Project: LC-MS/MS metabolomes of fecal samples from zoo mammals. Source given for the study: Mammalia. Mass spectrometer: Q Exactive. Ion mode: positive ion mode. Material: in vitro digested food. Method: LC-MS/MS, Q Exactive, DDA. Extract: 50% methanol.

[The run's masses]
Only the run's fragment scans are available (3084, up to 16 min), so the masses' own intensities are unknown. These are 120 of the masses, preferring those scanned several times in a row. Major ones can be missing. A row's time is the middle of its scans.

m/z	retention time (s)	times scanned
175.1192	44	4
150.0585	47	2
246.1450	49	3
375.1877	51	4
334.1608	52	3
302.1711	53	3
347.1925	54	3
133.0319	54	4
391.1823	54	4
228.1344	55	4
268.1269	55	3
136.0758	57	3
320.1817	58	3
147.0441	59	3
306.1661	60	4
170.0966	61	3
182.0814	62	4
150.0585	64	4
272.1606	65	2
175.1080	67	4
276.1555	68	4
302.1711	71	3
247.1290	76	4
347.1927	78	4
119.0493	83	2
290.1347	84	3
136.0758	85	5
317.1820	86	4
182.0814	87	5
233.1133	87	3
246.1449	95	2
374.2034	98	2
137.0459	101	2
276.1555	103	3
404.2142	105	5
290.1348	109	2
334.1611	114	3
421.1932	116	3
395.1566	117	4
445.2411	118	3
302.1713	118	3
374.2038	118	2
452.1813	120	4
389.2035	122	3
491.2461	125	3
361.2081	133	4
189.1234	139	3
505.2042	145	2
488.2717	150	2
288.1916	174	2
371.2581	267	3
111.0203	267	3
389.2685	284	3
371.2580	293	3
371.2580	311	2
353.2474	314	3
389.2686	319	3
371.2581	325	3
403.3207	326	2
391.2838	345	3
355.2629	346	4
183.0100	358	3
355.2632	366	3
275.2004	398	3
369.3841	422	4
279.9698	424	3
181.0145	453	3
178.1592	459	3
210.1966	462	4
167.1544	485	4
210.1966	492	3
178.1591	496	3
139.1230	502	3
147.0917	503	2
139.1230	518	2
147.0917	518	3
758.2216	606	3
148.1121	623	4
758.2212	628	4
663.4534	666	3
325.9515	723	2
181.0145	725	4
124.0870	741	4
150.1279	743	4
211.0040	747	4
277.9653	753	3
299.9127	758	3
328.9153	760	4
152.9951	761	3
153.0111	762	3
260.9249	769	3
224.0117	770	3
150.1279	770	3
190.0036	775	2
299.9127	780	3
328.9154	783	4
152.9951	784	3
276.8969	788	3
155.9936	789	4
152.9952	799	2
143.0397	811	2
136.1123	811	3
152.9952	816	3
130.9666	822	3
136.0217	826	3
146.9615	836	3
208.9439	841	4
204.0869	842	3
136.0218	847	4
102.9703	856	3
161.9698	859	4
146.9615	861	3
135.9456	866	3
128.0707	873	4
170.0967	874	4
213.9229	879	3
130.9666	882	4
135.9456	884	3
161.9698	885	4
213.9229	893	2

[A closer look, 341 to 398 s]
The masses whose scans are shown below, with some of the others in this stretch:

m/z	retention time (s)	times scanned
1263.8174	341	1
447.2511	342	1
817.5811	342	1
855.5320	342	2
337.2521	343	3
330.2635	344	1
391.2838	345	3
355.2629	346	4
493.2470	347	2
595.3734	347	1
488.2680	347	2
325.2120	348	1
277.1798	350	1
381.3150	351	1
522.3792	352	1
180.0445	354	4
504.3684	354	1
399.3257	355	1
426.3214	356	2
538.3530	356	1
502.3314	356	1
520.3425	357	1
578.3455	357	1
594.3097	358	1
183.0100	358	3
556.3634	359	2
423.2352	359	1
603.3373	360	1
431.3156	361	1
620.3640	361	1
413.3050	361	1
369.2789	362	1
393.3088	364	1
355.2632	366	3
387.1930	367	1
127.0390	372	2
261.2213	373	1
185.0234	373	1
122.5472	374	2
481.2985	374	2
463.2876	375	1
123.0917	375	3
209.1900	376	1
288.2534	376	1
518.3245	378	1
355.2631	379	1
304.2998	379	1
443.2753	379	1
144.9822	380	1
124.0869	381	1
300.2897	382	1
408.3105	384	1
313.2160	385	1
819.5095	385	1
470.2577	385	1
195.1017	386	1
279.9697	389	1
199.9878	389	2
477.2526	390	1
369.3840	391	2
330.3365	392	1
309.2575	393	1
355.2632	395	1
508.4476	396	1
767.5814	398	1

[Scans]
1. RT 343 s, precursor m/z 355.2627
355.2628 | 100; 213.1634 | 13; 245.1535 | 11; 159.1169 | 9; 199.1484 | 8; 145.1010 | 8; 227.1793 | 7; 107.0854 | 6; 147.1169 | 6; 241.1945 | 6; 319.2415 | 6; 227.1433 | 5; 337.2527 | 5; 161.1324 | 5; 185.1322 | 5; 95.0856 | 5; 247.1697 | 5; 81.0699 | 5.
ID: Peaks explained: 245.1535 C16H21O2+, 213.1634 C16H21+. Ion formula C24H35O2+; adduct and structure open. Confidence 1.00. Class: Steroids and steroid derivatives. May be an in-source fragment.

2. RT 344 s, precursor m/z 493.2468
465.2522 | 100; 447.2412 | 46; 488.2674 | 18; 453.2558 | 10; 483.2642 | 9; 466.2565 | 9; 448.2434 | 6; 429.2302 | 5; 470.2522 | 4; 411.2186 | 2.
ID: Neutral losses: CO to 465.2522, CH2O2 to 447.2412. Candidate ion formulas, none certain: C26H38ClN2O5+ 0.10.

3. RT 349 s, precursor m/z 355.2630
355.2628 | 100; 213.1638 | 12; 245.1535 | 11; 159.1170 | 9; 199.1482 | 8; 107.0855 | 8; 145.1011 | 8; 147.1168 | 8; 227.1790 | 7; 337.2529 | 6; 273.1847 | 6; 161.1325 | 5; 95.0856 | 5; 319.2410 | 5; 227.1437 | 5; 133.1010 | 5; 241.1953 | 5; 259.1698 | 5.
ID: Assigned product ions: 245.1535 C16H21O2+, 213.1638 C16H21+, 199.1482 C15H19+, 159.1170 C12H15+, 145.1011 C11H13+, 107.0855 C8H11+. Ion formula C24H35O2+; adduct and structure open. Confidence 1.00. Class: Steroids and steroid derivatives. May be an in-source fragment.

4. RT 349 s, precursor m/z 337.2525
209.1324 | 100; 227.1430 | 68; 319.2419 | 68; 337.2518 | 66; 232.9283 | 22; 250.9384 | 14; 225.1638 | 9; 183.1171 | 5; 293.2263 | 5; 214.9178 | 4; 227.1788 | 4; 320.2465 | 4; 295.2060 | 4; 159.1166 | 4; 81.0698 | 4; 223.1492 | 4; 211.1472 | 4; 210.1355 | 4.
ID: Fragments: 227.1430 C16H19O+, 209.1324 C16H17+. Best ion formula, uncertain: C24H33O+. May be an in-source fragment. Confidence 0.84.

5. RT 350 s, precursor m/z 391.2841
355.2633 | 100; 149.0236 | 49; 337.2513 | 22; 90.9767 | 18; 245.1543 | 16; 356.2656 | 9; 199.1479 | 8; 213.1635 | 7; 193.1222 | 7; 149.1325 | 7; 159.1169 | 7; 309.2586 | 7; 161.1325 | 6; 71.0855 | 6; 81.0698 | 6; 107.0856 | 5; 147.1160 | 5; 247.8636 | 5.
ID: Assigned product ions: 355.2633 C24H35O2+, 149.0236 C8H5O3+. Ion formula C24H39O4+; adduct and structure open. Confidence 1.00. Class: Steroids and steroid derivatives.

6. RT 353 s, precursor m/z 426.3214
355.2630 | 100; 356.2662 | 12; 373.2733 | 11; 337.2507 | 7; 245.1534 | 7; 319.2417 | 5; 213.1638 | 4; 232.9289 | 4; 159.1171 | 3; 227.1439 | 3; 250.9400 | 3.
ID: Assigned ions: 355.2630 C24H35O2+, 213.1638 C16H21+. C24H40O5, seen as [M+NH4]+. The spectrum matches cholic acid, C1(O)CC2CC(O)CCC2(C)C2CC(O)C3(C)C(C(C)CCC(=O)O)CCC3C12 (MSI level 2).

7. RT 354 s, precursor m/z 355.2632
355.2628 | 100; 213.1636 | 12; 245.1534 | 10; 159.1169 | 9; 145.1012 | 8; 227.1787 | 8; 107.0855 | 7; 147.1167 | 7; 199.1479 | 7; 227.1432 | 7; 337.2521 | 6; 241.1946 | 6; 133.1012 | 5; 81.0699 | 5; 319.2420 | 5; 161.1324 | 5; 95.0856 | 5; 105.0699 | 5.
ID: Assigned ions: 245.1534 C16H21O2+, 227.1787 C17H23+, 213.1636 C16H21+, 159.1169 C12H15+, 145.1012 C11H13+, 107.0855 C8H11+. Ion formula C24H35O2+; adduct and structure open. Confidence 1.00. Class: Steroids and steroid derivatives. May be an in-source fragment.

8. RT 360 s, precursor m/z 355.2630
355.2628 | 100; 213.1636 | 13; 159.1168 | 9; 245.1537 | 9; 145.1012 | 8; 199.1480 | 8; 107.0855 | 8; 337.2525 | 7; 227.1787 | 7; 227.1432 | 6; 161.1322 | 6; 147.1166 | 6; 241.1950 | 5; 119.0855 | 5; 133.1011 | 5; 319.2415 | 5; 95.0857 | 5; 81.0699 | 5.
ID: Fragment formulas: 213.1636 C16H21+, 159.1168 C12H15+. Ion formula C24H35O2+; adduct and structure open. Confidence 1.00. Class: Steroids and steroid derivatives.

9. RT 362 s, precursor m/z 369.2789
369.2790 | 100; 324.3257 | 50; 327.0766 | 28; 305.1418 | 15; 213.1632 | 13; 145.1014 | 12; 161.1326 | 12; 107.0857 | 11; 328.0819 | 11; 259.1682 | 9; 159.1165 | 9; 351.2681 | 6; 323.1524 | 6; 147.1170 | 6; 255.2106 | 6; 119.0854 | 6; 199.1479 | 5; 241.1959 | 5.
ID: Neutral losses: H2O to 351.2681. Assigned product ions: 351.2681 C25H35O+, 213.1632 C16H21+, 161.1326 C12H17+, 159.1165 C12H15+, 145.1014 C11H13+, 107.0857 C8H11+. Likely formula C25H40O4 ([M+H-2H2O]+, ion C25H37O2+).

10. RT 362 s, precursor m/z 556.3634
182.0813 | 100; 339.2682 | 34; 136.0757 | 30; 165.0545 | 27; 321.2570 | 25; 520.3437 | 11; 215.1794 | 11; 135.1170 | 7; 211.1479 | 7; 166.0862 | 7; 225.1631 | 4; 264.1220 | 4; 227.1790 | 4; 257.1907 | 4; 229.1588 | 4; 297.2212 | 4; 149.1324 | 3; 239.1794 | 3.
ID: Assigned ions: 520.3437 C33H46NO4+, 339.2682 C24H35O+, 321.2570 C24H33+, 182.0813 C9H12NO3+, 165.0545 C9H9O3+, 136.0757 C8H10NO+. [M+H]+ of C33H49NO6: Tyr-DCA, CC(CCC(=O)NC(Cc1ccc(O)cc1)C(=O)O)C1CCC2C3CCC4CC(O)CCC4(C)C3CC(O)C12C, or an isomer much like it. Confidence 0.95. Class: Steroids and steroid derivatives.
Structure candidates for C33H49NO6 [M+H]+, most likely first: Tyr-DCA, CC(CCC(=O)NC(Cc1ccc(O)cc1)C(=O)O)C1CCC2C3CCC4CC(O)CCC4(C)C3CC(O)C12C 0.43 | Tyr-CDCA, CC(CCC(=O)NC(Cc1ccc(O)cc1)C(=O)O)C1CCC2C3C(O)CC4CC(O)CCC4(C)C3CCC12C 0.08 | none of these 0.49

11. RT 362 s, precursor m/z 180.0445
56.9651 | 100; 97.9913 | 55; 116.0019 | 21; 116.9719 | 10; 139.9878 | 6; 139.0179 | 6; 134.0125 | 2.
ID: Reads as calcium adduct ion (CaC6H10N3O+). Confidence 0.94.

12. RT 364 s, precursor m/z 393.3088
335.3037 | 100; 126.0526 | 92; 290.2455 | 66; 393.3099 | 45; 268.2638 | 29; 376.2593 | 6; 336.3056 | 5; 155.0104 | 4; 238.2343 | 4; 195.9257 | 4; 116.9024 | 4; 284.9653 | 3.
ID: Assigned ions: 335.3037 C19H40N2NaO+, 126.0526 C4H9NNaO2+. Likely Myristamidopropyl betaine, CCCCCCCCCCCCCC(=O)NCCC[N+](C)(C)CC(=O)[O-] or a close isomer (C21H42N2O3, [M+Na]+). Confidence 0.74. Class: Carboxylic acids and derivatives.

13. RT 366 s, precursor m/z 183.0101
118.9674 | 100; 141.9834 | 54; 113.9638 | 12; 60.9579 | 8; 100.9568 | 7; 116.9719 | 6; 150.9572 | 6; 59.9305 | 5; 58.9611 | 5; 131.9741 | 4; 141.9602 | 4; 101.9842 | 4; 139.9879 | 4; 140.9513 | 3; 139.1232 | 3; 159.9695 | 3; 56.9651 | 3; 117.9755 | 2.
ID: Likely inorganic or metal-containing ion. Confidence 0.80.

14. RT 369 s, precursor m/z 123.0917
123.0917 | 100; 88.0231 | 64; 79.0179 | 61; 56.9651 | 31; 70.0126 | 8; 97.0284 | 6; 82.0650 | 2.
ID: Best ion formula, uncertain: C7H11N2+. This spectrum alone may not be enough to confirm it.

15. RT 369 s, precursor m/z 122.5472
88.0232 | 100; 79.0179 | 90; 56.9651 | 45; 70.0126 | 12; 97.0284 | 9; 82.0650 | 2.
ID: Unassigned.

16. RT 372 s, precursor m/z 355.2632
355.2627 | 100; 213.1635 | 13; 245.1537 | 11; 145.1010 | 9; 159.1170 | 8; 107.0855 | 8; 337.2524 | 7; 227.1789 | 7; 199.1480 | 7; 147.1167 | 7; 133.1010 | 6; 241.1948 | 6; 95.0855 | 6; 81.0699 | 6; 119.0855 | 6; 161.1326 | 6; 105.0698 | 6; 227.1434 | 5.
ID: Ion formula C24H35O2+; adduct and structure open. Confidence 1.00. Class: Steroids and steroid derivatives.

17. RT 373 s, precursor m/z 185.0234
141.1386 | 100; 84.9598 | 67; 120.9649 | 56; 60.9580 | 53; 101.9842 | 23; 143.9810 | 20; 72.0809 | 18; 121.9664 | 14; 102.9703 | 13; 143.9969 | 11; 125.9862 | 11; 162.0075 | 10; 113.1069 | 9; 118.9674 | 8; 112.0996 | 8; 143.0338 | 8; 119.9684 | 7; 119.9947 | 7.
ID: Likely inorganic or metal-containing ion. Confidence 0.80.

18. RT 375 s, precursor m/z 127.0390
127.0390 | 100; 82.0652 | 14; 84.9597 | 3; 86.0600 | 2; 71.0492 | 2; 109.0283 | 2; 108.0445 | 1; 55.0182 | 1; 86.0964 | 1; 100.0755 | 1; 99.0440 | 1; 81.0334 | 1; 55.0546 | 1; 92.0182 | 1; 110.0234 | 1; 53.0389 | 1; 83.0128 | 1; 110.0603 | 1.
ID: Neutral losses: H2O to 109.0283. Assigned product ions: 109.0283 C6H5O2+, 99.0440 C5H7O2+, 71.0492 C4H7O+, 55.0182 C3H3O+. Ion formula C6H7O3+; adduct and structure open.

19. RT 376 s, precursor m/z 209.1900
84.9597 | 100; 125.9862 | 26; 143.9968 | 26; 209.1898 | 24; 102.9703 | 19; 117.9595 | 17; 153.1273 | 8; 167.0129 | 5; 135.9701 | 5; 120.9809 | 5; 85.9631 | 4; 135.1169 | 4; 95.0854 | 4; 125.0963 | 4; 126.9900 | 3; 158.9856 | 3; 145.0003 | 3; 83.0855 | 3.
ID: Fragments: 153.1273 C10H17O+, 135.1169 C10H15+. Best ion formula, uncertain: C14H25O+. Much of the strong signal is not assigned to this ion.

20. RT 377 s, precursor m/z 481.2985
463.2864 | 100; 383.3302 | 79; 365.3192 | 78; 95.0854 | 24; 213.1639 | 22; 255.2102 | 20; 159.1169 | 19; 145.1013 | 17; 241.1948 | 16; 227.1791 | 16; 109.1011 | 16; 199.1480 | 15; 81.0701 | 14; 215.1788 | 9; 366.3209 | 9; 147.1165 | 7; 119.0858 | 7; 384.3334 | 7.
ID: Fragments: 463.2864 C27H43O4S+, 383.3302 C27H43O+, 213.1639 C16H21+, 95.0854 C7H11+. Likely formula C27H48O7S ([M+H-2H2O]+, ion C27H45O5S+). Confidence 0.91. Class: Steroids and steroid derivatives.
Structure candidates for C27H48O7S [M+H-2H2O]+, most likely first: CC(CCCC(C)C1CCC2C3C(O)CC4CC(O)CCC4(C)C3CC(O)C12C)COS(=O)(=O)O (in silico) 0.10 | none of these 0.90

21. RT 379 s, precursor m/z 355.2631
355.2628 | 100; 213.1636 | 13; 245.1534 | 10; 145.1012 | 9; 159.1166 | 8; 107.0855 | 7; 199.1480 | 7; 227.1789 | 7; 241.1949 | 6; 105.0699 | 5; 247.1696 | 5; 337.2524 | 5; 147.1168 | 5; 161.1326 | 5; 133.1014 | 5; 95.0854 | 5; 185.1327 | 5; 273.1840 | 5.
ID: Ion formula C24H35O2+; adduct and structure open. Confidence 1.00. Class: Steroids and steroid derivatives.

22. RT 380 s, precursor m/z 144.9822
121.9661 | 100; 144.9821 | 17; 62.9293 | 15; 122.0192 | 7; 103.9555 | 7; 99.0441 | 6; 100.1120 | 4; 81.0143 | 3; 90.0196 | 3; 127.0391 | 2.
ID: Likely inorganic or metal-containing ion. This scan alone may not settle the call. Confidence 0.78.

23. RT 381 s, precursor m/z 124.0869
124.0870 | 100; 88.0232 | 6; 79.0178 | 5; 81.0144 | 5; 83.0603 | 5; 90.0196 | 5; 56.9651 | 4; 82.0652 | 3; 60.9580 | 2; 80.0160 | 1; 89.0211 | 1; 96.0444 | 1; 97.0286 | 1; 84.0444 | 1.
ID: Assigned ions: 83.0603 C4H7N2+, 82.0652 C5H8N+. Best ion formula, uncertain: C6H10N3+.

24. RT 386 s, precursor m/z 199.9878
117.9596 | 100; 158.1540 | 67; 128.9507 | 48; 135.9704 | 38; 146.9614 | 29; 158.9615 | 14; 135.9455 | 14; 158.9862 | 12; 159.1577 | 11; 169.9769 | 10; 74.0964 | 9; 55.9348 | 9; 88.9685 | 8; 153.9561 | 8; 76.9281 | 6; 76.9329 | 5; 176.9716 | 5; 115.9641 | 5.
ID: Likely inorganic or metal-containing ion. Confidence 0.80.

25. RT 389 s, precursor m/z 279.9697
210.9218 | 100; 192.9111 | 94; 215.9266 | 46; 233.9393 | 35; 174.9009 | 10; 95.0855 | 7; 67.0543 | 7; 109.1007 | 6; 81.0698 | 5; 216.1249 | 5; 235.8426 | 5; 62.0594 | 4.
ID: Likely inorganic or metal-containing ion. Confidence 0.80.

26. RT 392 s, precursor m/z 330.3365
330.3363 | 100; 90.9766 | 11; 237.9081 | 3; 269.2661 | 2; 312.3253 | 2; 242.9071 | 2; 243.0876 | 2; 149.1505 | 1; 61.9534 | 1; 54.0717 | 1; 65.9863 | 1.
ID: Neutral losses: H2O to 312.3253. Likely formula C20H43NO2 ([M+H]+, ion C20H44NO2+).

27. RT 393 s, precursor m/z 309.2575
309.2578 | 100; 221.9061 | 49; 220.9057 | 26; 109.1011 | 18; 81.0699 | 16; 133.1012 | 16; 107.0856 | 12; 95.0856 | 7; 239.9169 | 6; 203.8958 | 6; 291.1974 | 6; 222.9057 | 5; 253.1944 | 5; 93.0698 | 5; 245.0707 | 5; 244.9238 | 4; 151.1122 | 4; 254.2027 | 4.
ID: Neutral losses: C4H8 to 253.1944. By mass alone: 133.1012 C10H13+, 109.1011 C8H13+, 107.0856 C8H11+, 95.0856 C7H11+, 81.0699 C6H9+.

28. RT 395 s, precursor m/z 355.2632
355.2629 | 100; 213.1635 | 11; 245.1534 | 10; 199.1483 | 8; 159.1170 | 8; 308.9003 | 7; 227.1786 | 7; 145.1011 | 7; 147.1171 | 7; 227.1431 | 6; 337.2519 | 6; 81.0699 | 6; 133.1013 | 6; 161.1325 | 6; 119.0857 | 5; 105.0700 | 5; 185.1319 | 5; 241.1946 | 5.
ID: Fragment formulas: 245.1534 C16H21O2+, 213.1635 C16H21+, 199.1483 C15H19+. Ion formula C24H35O2+; adduct and structure open. Confidence 1.00. Class: Steroids and steroid derivatives.

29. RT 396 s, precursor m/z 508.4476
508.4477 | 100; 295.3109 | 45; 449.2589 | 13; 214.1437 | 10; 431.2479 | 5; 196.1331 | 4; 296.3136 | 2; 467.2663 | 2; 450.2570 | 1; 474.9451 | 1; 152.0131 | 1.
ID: Candidate ion formulas, none certain: C30H58N3O3+ 0.15.

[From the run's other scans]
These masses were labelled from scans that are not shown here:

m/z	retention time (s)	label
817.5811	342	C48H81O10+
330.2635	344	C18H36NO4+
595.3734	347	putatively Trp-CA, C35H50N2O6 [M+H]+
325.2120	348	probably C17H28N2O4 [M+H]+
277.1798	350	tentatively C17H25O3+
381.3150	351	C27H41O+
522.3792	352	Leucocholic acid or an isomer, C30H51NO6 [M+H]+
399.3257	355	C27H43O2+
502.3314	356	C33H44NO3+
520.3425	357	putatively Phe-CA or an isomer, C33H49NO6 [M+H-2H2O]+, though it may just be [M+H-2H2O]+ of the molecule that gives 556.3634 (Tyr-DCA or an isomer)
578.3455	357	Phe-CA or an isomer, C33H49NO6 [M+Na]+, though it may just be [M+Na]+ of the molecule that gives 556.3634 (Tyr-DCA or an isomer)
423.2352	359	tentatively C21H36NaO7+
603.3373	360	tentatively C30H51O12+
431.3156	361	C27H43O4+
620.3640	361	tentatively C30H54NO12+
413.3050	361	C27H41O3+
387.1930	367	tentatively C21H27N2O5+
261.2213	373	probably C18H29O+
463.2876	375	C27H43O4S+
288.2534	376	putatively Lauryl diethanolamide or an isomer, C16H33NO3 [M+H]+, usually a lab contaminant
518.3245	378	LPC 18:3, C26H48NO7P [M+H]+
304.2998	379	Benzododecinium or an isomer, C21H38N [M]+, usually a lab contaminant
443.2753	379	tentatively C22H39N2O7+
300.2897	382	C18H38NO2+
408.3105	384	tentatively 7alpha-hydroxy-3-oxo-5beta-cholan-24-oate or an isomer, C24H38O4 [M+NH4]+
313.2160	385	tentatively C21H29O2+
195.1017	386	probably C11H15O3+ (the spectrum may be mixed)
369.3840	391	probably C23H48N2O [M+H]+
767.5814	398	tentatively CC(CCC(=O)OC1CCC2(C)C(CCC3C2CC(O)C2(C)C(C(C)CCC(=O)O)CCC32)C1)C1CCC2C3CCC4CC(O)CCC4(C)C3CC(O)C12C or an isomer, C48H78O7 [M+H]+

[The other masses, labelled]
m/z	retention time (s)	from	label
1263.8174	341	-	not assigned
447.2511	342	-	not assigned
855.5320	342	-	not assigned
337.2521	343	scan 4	tentatively C24H33O+
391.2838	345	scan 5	C24H39O4+
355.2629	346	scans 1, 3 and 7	C24H35O2+
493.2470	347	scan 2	not assigned
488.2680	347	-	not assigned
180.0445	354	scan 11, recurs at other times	probably a calcium adduct ion (perhaps background, or a peak's tail)
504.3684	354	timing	probably [M+H-H2O]+ of the molecule that gives 522.3792 (Leucocholic acid or an isomer)
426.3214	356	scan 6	putatively cholic acid, C24H40O5 [M+NH4]+
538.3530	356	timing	probably [M+H-H2O]+ of the molecule that gives 556.3634 (Tyr-DCA or an isomer)
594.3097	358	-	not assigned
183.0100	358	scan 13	probably an inorganic or metal-containing ion
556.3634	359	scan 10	Tyr-DCA or an isomer, C33H49NO6 [M+H]+
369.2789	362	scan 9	probably C25H40O4 [M+H-2H2O]+
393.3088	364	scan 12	likely Myristamidopropyl betaine or an isomer, C21H42N2O3 [M+Na]+, usually a lab contaminant
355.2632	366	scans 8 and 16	C24H35O2+
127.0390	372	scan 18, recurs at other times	probably C6H7O3+ (perhaps background, or a peak's tail)
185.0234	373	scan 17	probably an inorganic or metal-containing ion
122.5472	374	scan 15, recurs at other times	not assigned (perhaps background, or a peak's tail)
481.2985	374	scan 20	probably C27H48O7S [M+H-2H2O]+
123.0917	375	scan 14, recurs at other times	tentatively C7H11N2+ (perhaps background, or a peak's tail)
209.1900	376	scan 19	tentatively C14H25O+ (the spectrum may be mixed)
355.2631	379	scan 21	C24H35O2+
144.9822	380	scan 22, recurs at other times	probably an inorganic or metal-containing ion (perhaps background, or a peak's tail)
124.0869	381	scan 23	tentatively C6H10N3+
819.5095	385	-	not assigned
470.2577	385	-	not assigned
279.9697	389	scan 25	probably an inorganic or metal-containing ion
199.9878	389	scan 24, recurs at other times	probably an inorganic or metal-containing ion (perhaps background, or a peak's tail)
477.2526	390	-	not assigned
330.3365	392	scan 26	probably C20H43NO2 [M+H]+
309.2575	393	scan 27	not assigned
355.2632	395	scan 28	C24H35O2+
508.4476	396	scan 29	not assigned

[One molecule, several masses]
- At 352 s, 2 masses probably come from one molecule, Leucocholic acid or an isomer (C30H51NO6): 522.3792 [M+H]+ and 504.3684 [M+H-H2O]+.
- At 359 s, 2 masses probably come from one molecule, Tyr-DCA or an isomer (C33H49NO6): 556.3634 [M+H]+ and 538.3530 [M+H-H2O]+.